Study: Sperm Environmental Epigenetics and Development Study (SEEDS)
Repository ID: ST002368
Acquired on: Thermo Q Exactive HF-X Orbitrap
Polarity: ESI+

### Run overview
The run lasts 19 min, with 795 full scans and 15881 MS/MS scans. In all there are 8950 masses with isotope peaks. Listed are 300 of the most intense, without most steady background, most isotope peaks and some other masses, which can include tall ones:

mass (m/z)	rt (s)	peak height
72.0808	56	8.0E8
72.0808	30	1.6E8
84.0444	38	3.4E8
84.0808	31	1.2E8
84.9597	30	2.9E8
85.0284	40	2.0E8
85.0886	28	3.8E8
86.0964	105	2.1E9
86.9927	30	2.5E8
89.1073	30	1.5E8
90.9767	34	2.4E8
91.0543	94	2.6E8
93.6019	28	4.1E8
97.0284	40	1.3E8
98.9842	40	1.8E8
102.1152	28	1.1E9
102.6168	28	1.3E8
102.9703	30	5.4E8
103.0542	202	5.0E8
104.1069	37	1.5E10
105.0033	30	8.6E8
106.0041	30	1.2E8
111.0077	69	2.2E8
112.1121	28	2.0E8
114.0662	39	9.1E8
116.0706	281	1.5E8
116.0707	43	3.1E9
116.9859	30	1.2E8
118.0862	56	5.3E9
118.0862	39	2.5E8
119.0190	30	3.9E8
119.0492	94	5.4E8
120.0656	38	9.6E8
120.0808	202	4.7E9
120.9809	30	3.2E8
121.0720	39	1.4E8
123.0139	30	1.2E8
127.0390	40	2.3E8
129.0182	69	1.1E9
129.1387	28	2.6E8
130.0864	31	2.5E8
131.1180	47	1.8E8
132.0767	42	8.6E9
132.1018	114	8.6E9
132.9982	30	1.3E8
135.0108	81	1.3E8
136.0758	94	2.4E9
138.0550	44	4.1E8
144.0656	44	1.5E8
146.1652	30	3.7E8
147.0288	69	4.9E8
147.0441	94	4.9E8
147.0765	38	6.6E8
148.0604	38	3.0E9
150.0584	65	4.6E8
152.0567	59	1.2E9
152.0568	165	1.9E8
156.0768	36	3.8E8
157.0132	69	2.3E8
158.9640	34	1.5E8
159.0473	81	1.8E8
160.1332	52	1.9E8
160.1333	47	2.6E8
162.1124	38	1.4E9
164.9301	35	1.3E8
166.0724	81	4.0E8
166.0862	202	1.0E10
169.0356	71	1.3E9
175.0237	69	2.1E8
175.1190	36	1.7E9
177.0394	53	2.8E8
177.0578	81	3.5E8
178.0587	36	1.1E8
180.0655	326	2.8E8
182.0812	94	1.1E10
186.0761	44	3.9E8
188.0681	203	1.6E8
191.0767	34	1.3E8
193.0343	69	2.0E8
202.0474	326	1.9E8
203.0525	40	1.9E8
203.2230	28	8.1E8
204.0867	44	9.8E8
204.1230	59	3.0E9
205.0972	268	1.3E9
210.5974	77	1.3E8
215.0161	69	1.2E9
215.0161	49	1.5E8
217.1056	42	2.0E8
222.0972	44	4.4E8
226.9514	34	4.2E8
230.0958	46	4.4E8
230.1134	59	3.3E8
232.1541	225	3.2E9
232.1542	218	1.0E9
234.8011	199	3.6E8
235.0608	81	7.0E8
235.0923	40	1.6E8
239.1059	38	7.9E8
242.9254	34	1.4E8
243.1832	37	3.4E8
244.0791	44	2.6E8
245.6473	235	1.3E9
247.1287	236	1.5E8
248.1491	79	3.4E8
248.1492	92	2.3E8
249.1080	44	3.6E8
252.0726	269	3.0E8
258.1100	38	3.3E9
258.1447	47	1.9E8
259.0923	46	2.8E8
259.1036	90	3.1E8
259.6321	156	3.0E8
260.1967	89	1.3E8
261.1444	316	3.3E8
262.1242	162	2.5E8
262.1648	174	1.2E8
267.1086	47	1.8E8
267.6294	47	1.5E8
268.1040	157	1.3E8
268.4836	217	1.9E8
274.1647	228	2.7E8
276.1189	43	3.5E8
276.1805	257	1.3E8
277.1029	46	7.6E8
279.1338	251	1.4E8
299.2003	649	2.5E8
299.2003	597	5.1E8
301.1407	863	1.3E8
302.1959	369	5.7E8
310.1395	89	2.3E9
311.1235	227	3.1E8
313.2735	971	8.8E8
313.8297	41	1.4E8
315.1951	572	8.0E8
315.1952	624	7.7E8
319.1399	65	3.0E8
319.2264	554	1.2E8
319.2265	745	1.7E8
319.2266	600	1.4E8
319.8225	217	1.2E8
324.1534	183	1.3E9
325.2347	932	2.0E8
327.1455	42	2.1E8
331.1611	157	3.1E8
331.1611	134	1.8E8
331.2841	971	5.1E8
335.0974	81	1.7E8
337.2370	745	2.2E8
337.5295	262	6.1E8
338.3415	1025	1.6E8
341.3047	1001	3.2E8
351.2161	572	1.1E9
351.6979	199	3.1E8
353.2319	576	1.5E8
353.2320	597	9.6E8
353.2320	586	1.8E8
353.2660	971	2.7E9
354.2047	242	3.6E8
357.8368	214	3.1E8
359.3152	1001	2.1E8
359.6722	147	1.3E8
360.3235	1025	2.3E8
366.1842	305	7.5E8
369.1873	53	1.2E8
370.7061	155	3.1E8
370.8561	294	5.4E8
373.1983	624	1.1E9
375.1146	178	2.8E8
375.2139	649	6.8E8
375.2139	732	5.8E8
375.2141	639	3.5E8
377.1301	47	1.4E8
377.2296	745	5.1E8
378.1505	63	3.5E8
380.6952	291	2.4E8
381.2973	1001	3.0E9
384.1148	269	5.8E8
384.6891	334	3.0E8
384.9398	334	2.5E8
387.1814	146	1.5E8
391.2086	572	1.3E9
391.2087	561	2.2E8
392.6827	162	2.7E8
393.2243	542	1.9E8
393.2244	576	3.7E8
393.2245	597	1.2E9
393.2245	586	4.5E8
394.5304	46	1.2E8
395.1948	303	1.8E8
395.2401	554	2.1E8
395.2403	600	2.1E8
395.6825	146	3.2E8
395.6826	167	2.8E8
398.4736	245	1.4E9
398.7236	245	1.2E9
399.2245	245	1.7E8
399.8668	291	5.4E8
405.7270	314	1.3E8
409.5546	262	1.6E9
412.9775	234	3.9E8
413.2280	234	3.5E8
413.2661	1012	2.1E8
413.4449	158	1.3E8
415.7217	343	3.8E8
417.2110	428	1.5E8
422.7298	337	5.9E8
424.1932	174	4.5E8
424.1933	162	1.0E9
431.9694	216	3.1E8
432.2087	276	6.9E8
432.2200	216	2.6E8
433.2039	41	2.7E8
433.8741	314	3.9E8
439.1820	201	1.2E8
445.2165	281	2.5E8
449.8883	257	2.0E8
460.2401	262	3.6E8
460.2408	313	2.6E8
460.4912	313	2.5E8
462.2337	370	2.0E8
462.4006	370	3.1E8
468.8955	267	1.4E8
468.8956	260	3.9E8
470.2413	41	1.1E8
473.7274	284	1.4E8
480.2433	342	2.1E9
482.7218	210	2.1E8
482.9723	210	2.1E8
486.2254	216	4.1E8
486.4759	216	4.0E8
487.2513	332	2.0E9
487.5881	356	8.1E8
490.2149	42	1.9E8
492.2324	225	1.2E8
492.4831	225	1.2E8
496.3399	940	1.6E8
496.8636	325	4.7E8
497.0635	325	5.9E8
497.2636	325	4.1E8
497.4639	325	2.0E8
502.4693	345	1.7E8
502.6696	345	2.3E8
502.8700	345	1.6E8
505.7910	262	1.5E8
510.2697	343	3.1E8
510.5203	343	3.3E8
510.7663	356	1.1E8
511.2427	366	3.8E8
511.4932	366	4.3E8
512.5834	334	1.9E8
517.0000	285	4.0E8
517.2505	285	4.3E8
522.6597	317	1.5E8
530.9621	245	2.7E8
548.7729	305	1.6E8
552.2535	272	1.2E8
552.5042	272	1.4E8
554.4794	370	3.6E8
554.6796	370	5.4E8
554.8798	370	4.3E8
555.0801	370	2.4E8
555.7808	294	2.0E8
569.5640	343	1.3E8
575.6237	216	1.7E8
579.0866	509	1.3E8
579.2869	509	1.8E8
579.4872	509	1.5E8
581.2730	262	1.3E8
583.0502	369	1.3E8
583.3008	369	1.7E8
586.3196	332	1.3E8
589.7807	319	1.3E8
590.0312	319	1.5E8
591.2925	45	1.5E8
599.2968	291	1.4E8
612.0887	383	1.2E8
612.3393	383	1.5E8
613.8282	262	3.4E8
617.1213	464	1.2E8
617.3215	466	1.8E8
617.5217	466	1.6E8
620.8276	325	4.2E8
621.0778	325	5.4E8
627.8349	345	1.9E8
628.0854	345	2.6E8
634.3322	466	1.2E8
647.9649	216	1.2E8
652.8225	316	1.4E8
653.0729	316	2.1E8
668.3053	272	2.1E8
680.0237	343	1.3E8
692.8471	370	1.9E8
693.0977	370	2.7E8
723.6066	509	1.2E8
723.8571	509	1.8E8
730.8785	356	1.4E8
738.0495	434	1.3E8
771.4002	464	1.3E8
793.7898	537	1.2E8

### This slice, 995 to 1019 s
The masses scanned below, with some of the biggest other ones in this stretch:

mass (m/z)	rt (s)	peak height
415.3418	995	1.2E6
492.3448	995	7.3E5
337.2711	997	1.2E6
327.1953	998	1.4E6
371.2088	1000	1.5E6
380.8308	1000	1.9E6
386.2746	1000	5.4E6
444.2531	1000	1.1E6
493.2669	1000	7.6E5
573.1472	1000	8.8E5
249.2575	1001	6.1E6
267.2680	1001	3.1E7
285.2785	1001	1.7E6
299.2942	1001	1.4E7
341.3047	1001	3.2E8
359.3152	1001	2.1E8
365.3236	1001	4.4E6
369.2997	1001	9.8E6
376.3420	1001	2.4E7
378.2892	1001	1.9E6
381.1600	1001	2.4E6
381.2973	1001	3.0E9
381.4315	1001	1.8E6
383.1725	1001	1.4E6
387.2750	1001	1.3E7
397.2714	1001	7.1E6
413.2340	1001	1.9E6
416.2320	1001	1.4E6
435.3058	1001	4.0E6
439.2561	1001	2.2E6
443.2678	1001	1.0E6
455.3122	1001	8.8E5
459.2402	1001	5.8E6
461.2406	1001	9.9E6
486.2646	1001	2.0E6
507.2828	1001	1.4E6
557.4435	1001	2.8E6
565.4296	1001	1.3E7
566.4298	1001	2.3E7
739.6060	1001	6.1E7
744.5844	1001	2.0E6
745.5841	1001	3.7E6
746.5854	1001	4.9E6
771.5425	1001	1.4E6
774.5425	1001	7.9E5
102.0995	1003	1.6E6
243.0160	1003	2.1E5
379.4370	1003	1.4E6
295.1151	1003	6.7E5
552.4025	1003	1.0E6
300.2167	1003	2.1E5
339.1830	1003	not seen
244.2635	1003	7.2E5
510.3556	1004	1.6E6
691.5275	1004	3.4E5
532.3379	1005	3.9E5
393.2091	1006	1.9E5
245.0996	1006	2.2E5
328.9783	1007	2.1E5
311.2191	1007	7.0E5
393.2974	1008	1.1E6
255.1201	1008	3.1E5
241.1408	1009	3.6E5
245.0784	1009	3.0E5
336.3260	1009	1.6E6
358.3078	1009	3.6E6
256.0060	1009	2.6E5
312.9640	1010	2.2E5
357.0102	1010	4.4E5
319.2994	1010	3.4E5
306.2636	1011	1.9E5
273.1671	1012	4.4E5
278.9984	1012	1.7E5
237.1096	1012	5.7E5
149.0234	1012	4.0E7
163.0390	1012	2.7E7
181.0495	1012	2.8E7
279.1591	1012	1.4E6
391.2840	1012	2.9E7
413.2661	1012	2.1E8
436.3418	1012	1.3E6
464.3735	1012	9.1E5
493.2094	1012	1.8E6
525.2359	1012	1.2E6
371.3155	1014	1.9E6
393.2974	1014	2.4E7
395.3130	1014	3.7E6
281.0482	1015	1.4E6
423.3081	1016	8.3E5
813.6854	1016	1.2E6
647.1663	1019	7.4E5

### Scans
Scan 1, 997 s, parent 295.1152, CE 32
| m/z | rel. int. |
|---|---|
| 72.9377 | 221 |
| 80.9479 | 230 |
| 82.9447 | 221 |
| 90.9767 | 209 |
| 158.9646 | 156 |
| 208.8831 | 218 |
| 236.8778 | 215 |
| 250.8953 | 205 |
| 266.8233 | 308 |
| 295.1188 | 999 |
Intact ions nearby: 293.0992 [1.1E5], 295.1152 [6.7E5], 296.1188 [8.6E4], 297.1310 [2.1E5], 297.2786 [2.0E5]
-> Unknown.

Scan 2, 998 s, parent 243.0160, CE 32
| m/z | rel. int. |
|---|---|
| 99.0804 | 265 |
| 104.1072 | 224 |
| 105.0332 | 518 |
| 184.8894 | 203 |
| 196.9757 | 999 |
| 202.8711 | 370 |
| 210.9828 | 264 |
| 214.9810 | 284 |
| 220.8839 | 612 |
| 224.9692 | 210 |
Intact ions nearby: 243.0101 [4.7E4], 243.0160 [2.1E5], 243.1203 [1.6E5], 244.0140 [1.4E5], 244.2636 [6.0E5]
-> Likely inorganic or metal-containing ion. The spectrum may be mixed.

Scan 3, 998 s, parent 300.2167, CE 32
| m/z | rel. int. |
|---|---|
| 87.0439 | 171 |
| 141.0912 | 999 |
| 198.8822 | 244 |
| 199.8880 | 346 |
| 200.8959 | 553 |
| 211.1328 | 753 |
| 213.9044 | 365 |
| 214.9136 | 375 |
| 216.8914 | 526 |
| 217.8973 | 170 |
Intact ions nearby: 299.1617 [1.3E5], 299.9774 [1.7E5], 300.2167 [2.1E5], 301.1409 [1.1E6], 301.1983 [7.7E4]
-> Low-mass fragments fit 141.0912 C8H13O2+, 87.0439 C4H7O2+. The spectrum may be mixed.

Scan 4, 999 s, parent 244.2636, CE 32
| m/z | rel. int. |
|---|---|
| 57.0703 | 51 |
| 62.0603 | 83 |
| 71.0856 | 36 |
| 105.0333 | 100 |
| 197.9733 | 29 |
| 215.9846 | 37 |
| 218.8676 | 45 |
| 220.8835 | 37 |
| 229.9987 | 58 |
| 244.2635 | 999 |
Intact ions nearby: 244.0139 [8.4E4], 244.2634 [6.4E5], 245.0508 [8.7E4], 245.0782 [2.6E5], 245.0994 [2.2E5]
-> Likely formula C15H33NO ([M+H]+, ion C15H34NO+).

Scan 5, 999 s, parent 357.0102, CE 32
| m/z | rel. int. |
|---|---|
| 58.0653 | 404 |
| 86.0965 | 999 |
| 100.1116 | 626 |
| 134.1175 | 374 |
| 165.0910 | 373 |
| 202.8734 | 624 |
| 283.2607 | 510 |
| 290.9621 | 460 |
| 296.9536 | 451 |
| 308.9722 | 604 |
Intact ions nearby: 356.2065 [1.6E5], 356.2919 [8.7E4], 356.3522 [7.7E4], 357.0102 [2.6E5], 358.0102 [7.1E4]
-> Likely inorganic or metal-containing ion. The spectrum may be mixed.

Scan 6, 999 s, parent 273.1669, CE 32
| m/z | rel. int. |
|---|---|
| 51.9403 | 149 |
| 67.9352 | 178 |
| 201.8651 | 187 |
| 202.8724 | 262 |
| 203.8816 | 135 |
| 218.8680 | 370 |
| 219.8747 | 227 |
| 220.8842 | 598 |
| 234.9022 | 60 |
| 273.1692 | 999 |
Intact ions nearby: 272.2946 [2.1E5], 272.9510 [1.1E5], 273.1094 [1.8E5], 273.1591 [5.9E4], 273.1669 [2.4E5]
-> Likely inorganic or metal-containing ion. The spectrum may be mixed.

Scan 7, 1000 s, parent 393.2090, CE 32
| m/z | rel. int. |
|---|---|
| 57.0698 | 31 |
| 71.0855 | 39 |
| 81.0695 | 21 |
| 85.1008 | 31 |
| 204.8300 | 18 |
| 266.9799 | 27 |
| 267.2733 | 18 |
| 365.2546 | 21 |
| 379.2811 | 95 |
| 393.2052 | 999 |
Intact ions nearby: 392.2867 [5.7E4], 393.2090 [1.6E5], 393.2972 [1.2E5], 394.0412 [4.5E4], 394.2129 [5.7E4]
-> Low-mass fragments fit 85.1008 C6H13+, 81.0695 C6H9+, 71.0855 C5H11+, 57.0698 C4H9+.

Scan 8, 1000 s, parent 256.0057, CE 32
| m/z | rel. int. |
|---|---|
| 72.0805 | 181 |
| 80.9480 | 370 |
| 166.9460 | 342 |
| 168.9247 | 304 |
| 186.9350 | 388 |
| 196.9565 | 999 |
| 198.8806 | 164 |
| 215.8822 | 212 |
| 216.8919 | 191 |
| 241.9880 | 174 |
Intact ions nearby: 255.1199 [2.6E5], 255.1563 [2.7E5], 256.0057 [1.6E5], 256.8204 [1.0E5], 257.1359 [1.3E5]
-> Likely inorganic or metal-containing ion.

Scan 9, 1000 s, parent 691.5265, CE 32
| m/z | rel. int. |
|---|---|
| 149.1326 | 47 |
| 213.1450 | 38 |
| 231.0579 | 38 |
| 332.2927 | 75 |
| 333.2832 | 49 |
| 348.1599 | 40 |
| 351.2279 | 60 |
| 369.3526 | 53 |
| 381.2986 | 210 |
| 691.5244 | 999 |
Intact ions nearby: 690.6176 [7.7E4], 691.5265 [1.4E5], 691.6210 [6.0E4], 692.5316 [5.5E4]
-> Tentative composition C43H72NaO5+.
Peaks: 691.5244 C43H72NaO5+ precursor; 381.2986 C21H42NaO4+; 369.3526 C27H45+; 149.1326 C11H17+

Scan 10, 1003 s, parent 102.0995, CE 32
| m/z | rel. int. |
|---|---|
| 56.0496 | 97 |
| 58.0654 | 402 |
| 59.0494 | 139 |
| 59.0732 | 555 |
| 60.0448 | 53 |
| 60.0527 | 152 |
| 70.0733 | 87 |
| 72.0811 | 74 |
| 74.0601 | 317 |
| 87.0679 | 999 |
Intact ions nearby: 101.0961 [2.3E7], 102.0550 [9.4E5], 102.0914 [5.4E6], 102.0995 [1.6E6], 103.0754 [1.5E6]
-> No confident match or formula. The spectrum may be mixed.

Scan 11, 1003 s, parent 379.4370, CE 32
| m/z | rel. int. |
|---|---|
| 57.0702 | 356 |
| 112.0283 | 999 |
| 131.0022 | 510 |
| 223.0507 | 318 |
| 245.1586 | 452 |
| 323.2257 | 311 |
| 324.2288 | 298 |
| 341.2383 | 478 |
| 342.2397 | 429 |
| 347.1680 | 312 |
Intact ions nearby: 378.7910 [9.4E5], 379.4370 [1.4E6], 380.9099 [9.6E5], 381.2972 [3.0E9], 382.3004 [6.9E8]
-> Low-mass fragments fit 57.0702 C4H9+.

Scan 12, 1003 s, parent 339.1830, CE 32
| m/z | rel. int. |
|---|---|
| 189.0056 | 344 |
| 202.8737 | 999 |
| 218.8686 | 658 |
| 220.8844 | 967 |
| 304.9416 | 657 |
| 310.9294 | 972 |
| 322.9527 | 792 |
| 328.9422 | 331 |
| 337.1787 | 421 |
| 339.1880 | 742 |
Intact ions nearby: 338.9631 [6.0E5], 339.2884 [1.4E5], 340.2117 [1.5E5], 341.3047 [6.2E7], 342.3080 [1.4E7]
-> No annotation.

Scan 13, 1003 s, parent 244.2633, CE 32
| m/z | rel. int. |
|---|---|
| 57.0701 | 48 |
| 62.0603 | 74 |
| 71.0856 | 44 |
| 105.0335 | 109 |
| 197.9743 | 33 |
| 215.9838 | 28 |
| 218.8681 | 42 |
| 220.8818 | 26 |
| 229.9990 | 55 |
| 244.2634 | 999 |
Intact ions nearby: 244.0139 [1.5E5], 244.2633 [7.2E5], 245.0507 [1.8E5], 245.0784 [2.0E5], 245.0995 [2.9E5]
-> Likely formula C15H33NO ([M+H]+, ion C15H34NO+).

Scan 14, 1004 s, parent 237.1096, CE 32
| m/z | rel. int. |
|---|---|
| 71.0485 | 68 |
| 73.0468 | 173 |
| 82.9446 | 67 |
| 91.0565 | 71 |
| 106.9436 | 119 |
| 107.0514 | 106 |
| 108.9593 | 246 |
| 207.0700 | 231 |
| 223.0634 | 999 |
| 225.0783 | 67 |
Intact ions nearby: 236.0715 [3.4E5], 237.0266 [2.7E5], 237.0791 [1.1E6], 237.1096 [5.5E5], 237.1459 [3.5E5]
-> Likely siloxane background ion. The spectrum may be mixed.

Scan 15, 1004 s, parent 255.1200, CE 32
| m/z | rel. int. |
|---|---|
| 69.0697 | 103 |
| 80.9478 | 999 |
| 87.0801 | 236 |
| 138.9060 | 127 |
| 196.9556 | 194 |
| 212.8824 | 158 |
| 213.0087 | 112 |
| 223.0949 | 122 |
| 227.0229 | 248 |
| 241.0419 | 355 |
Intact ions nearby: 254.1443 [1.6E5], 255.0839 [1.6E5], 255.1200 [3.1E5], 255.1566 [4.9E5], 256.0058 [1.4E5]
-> Low-mass fragments fit 87.0801 C5H11O+, 69.0697 C5H9+. The spectrum may be mixed.

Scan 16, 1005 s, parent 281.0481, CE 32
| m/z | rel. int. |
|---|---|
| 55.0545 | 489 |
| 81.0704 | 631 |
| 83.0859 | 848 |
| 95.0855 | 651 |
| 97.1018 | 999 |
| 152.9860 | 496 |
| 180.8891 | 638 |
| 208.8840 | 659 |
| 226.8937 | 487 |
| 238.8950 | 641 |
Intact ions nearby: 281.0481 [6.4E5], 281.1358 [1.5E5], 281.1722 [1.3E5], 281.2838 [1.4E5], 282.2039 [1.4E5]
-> Likely inorganic or metal-containing ion. This scan alone may not settle the call.

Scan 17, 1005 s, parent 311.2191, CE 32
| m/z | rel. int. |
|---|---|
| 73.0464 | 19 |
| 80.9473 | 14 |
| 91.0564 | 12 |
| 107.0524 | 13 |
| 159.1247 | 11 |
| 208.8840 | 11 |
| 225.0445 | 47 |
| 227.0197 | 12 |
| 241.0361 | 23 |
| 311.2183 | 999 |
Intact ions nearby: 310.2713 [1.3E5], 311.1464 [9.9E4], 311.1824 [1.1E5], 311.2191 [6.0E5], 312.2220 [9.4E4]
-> Likely magnesium adduct ion: MgC18H32ONa+.

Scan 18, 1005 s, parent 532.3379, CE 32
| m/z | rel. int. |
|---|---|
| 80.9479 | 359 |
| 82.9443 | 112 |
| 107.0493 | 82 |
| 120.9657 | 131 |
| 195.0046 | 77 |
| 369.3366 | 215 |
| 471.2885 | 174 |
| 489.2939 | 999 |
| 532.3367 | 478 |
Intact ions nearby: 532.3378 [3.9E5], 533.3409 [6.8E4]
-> Tentatively the lipid LPE 20:0 (C25H52NO7P, [M+Na]+).
Peaks: 532.3367 C25H52NNaO7P+ precursor; 489.2939 C23H47NaO7P+; 369.3366 C23H45O3+; 107.0493 C7H7O+

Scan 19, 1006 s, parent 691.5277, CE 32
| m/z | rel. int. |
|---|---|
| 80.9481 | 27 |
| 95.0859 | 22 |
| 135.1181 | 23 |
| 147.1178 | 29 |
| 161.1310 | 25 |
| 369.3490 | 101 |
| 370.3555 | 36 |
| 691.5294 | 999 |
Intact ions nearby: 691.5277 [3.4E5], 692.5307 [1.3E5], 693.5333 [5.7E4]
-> Tentative composition C43H72NaO5+.
Peaks: 691.5294 C43H72NaO5+ precursor; 147.1178 C11H15+; 95.0859 C7H11+

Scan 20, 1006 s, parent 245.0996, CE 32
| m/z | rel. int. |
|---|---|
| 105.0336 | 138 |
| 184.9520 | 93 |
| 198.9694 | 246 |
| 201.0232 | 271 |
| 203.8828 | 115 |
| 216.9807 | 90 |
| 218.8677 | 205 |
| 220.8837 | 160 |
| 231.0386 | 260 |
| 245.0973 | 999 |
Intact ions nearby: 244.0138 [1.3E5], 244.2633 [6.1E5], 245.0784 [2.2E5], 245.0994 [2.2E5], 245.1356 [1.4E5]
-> Not annotated. The spectrum may be mixed.

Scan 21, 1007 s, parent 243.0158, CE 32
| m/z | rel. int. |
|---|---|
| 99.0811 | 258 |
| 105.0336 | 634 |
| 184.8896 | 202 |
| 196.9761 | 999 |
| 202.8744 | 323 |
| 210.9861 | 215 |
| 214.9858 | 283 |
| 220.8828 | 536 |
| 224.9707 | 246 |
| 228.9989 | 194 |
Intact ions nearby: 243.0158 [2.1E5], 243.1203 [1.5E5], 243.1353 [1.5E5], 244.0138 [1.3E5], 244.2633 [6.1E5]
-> Likely inorganic or metal-containing ion. The spectrum may be mixed.

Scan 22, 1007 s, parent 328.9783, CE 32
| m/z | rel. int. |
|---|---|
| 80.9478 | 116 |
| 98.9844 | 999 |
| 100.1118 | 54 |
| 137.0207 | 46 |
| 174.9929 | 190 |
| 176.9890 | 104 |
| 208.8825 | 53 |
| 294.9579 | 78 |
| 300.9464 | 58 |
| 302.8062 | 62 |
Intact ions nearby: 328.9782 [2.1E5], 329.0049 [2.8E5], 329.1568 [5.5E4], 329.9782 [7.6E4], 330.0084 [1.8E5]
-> Likely inorganic or metal-containing ion. The spectrum may be mixed.

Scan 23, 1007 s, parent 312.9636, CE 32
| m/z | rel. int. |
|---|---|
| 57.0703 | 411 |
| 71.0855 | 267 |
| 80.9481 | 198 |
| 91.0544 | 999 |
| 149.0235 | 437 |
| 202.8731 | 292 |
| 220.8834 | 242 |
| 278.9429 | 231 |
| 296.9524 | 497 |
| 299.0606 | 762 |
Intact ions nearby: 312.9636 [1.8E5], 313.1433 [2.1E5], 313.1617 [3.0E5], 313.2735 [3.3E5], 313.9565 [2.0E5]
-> Low-mass fragments fit 91.0544 C7H7+, 71.0855 C5H11+, 57.0703 C4H9+. The spectrum may be mixed.

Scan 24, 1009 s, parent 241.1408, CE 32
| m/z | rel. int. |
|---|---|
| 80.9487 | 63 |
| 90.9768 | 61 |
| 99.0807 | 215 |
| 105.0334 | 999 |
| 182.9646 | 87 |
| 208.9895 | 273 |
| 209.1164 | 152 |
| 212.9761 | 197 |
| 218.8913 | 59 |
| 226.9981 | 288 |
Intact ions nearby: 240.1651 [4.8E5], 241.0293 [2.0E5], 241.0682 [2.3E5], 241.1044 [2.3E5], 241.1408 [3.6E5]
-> Low-mass fragments fit 99.0807 C6H11O+. The spectrum may be mixed.

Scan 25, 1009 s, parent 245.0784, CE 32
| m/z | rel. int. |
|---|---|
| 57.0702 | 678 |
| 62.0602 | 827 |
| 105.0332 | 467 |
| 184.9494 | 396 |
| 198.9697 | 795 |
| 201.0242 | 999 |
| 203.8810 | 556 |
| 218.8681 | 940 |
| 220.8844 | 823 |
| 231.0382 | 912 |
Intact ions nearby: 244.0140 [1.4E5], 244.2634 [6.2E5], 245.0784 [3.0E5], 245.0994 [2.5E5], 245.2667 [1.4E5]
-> Low-mass fragments fit 62.0602 C2H8NO+, 57.0702 C4H9+. The spectrum may be mixed.

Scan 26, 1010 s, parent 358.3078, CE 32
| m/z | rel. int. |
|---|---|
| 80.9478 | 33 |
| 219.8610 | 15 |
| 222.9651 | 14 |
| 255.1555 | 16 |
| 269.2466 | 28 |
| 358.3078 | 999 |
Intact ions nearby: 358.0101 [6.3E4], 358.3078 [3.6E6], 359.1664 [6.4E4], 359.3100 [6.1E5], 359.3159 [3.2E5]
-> Ion formula C22H41NNaO+; adduct and structure open. Another ion of the same compound would help confirm this.

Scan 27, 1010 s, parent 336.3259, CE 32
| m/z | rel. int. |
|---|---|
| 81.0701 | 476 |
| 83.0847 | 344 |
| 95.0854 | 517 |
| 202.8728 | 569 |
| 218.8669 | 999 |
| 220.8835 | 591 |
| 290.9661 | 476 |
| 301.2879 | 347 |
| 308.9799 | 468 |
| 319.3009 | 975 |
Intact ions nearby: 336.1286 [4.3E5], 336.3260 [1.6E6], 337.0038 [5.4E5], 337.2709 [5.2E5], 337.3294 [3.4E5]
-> Tentative composition C22H42NO+.

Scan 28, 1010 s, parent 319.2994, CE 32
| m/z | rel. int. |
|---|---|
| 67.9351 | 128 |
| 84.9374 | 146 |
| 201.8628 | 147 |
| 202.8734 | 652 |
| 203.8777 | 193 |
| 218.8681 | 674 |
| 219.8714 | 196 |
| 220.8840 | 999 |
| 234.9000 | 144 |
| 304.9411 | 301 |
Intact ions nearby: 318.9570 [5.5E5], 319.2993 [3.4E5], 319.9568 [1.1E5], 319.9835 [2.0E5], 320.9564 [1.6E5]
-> Tentative composition C22H39O+. Another ion of the same compound would help confirm this. Much of the strong signal is not assigned to this ion. The spectrum may be mixed.

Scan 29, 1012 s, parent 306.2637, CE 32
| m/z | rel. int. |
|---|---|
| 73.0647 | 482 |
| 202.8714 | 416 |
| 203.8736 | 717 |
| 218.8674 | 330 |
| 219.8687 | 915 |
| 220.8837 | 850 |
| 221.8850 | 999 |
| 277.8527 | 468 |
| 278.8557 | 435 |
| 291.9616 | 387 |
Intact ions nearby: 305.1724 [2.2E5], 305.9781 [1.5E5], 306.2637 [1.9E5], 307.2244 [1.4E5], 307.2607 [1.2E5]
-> Tentative composition C16H36NO4+. Another ion of the same compound would help confirm this. Much of the strong signal is not assigned to this ion. The spectrum may be mixed.

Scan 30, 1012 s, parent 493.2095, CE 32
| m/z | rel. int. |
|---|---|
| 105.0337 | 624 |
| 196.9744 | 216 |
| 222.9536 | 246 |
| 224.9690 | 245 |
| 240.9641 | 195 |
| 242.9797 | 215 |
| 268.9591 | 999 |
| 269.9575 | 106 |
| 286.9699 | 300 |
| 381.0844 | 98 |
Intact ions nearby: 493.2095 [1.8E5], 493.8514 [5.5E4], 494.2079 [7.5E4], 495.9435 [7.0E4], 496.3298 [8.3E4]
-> No annotation.

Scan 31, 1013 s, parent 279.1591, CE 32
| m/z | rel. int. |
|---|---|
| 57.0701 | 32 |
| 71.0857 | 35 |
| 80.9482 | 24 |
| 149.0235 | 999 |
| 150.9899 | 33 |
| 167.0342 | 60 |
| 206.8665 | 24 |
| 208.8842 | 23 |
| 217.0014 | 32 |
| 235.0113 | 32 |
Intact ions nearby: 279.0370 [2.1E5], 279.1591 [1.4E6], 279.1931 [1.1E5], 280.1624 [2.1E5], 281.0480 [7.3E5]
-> Ion formula C16H23O4+; adduct and structure open. This scan alone may not settle the call.
Peaks: 167.0342 C8H7O4+; 149.0235 C8H5O3+
Possible structures for C16H22O4 [M+H]+ (probability): 10% Octyl hydrogen phthalate, CCCCCCCCOC(=O)c1ccccc1C(=O)O; 7% Diisobutyl phthalate, CC(C)COC(=O)c1ccccc1C(=O)OCC(C)C; 6% MEHP, CCCCC(CC)COC(=O)c1ccccc1C(=O)O; 4% Dibutyl phthalate, CCCCOC(=O)c1ccccc1C(=O)OCCCC; 73% not listed

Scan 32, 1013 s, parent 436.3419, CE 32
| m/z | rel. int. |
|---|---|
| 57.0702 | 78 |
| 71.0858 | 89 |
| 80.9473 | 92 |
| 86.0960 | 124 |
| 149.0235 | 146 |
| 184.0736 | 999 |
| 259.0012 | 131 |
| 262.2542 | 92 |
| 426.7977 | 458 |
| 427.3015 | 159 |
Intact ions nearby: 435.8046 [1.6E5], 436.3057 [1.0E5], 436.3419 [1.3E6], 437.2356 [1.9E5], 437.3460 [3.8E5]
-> Low-mass fragments fit 86.0960 C5H12N+, 71.0858 C5H11+, 57.0702 C4H9+.

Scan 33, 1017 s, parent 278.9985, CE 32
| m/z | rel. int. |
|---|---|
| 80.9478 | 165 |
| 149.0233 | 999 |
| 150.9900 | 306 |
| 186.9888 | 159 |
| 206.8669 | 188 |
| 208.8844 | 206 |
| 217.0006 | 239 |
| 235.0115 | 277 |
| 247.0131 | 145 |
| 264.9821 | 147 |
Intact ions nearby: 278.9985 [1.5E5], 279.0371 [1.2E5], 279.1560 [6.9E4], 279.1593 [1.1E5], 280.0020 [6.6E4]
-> Likely inorganic or metal-containing ion. The spectrum may be mixed.

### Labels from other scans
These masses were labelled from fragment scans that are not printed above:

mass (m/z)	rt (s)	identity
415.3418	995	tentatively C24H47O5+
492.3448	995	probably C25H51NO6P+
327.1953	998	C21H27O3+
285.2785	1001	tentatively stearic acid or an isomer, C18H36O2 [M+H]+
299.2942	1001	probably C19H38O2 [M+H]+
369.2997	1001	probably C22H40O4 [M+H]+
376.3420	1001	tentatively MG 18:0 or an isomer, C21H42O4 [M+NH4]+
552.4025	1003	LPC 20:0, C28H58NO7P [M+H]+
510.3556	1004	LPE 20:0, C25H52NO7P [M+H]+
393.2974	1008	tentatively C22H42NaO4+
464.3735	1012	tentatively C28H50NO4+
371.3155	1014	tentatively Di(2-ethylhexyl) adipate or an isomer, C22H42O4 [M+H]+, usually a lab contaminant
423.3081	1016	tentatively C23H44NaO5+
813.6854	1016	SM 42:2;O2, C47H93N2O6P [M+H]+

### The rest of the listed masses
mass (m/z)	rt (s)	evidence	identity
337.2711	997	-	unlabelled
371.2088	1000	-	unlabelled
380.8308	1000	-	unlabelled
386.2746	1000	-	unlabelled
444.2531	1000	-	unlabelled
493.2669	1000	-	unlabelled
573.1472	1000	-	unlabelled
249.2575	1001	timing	probably [M+H-2H2O]+ of the molecule that gives 285.2785 (tentatively stearic acid or an isomer)
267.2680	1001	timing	probably [M+H-H2O]+ of the molecule that gives 285.2785 (tentatively stearic acid or an isomer)
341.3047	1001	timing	probably [M+H-H2O]+ of the molecule that gives 376.3420 (tentatively MG 18:0 or an isomer)
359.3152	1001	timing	probably [M+H]+ of the molecule that gives 376.3420 (tentatively MG 18:0 or an isomer)
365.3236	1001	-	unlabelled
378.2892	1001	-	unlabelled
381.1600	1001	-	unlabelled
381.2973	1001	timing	probably [M+Na]+ of the molecule that gives 376.3420 (tentatively MG 18:0 or an isomer)
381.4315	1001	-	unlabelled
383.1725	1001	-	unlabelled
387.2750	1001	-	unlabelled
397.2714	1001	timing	probably [M+K]+ of the molecule that gives 376.3420 (tentatively MG 18:0 or an isomer)
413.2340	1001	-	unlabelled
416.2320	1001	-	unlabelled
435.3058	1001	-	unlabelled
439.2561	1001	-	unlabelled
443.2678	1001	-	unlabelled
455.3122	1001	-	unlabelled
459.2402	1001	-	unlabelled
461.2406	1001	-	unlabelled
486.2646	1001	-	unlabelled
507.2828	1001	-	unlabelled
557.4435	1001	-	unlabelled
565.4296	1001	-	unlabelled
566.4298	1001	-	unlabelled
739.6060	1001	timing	probably [2M+Na]+ of the molecule that gives 376.3420 (tentatively MG 18:0 or an isomer)
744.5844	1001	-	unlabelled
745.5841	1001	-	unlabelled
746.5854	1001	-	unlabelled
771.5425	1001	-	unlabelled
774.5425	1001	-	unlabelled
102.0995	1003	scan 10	unlabelled
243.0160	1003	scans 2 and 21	probably an inorganic or metal-containing ion
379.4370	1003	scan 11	unlabelled
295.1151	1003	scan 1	unlabelled
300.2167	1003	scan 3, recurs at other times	unlabelled (perhaps background, or a peak's tail)
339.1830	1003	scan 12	unlabelled
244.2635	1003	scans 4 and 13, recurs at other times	probably C15H33NO [M+H]+ (perhaps background, or a peak's tail)
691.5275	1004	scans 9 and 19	tentatively C43H72NaO5+
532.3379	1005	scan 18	tentatively LPE 20:0, C25H52NO7P [M+Na]+
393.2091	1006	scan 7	unlabelled
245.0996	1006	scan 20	unlabelled
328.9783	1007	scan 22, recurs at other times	probably an inorganic or metal-containing ion (perhaps background, or a peak's tail)
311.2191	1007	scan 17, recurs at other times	probably a magnesium adduct ion (perhaps background, or a peak's tail)
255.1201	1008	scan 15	unlabelled
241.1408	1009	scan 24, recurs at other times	unlabelled (perhaps background, or a peak's tail)
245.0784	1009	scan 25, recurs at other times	unlabelled (perhaps background, or a peak's tail)
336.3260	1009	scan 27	tentatively C22H42NO+
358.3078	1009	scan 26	probably C22H41NNaO+
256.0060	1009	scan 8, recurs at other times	probably an inorganic or metal-containing ion (perhaps background, or a peak's tail)
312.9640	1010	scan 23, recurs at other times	unlabelled (perhaps background, or a peak's tail)
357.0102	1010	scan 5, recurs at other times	probably an inorganic or metal-containing ion (perhaps background, or a peak's tail)
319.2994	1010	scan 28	tentatively C22H39O+ (the spectrum may be mixed)
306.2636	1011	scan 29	tentatively C16H36NO4+ (the spectrum may be mixed)
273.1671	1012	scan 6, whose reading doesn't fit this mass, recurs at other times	unlabelled (perhaps background, or a peak's tail)
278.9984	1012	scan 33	probably an inorganic or metal-containing ion
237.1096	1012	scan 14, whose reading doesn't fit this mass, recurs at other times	unlabelled (perhaps background, or a peak's tail)
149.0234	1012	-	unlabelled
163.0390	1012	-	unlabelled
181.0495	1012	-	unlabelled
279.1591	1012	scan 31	probably C16H23O4+
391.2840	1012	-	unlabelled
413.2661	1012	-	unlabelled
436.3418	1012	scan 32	unlabelled
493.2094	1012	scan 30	unlabelled
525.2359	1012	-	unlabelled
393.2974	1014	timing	probably [M+Na]+ of the molecule that gives 371.3155 (tentatively Di(2-ethylhexyl) adipate or an isomer), usually a lab contaminant
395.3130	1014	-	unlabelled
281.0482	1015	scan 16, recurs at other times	probably an inorganic or metal-containing ion (perhaps background, or a peak's tail)
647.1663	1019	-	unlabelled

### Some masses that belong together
- At 1001 s, 6 masses probably come from one molecule, tentatively MG 18:0 or an isomer (C21H42O4): 376.3420 [M+NH4]+, 359.3152 [M+H]+, 381.2973 [M+Na]+, 397.2714 [M+K]+, 341.3047 [M+H-H2O]+ and 739.6060 [2M+Na]+.
- At 1001 s, 3 masses probably come from one molecule, tentatively stearic acid or an isomer (C18H36O2): 285.2785 [M+H]+, 267.2680 [M+H-H2O]+ and 249.2575 [M+H-2H2O]+.
- At 1014 s, 2 masses probably come from one molecule, tentatively Di(2-ethylhexyl) adipate or an isomer (C22H42O4), usually a lab contaminant: 371.3155 [M+H]+ and 393.2974 [M+Na]+.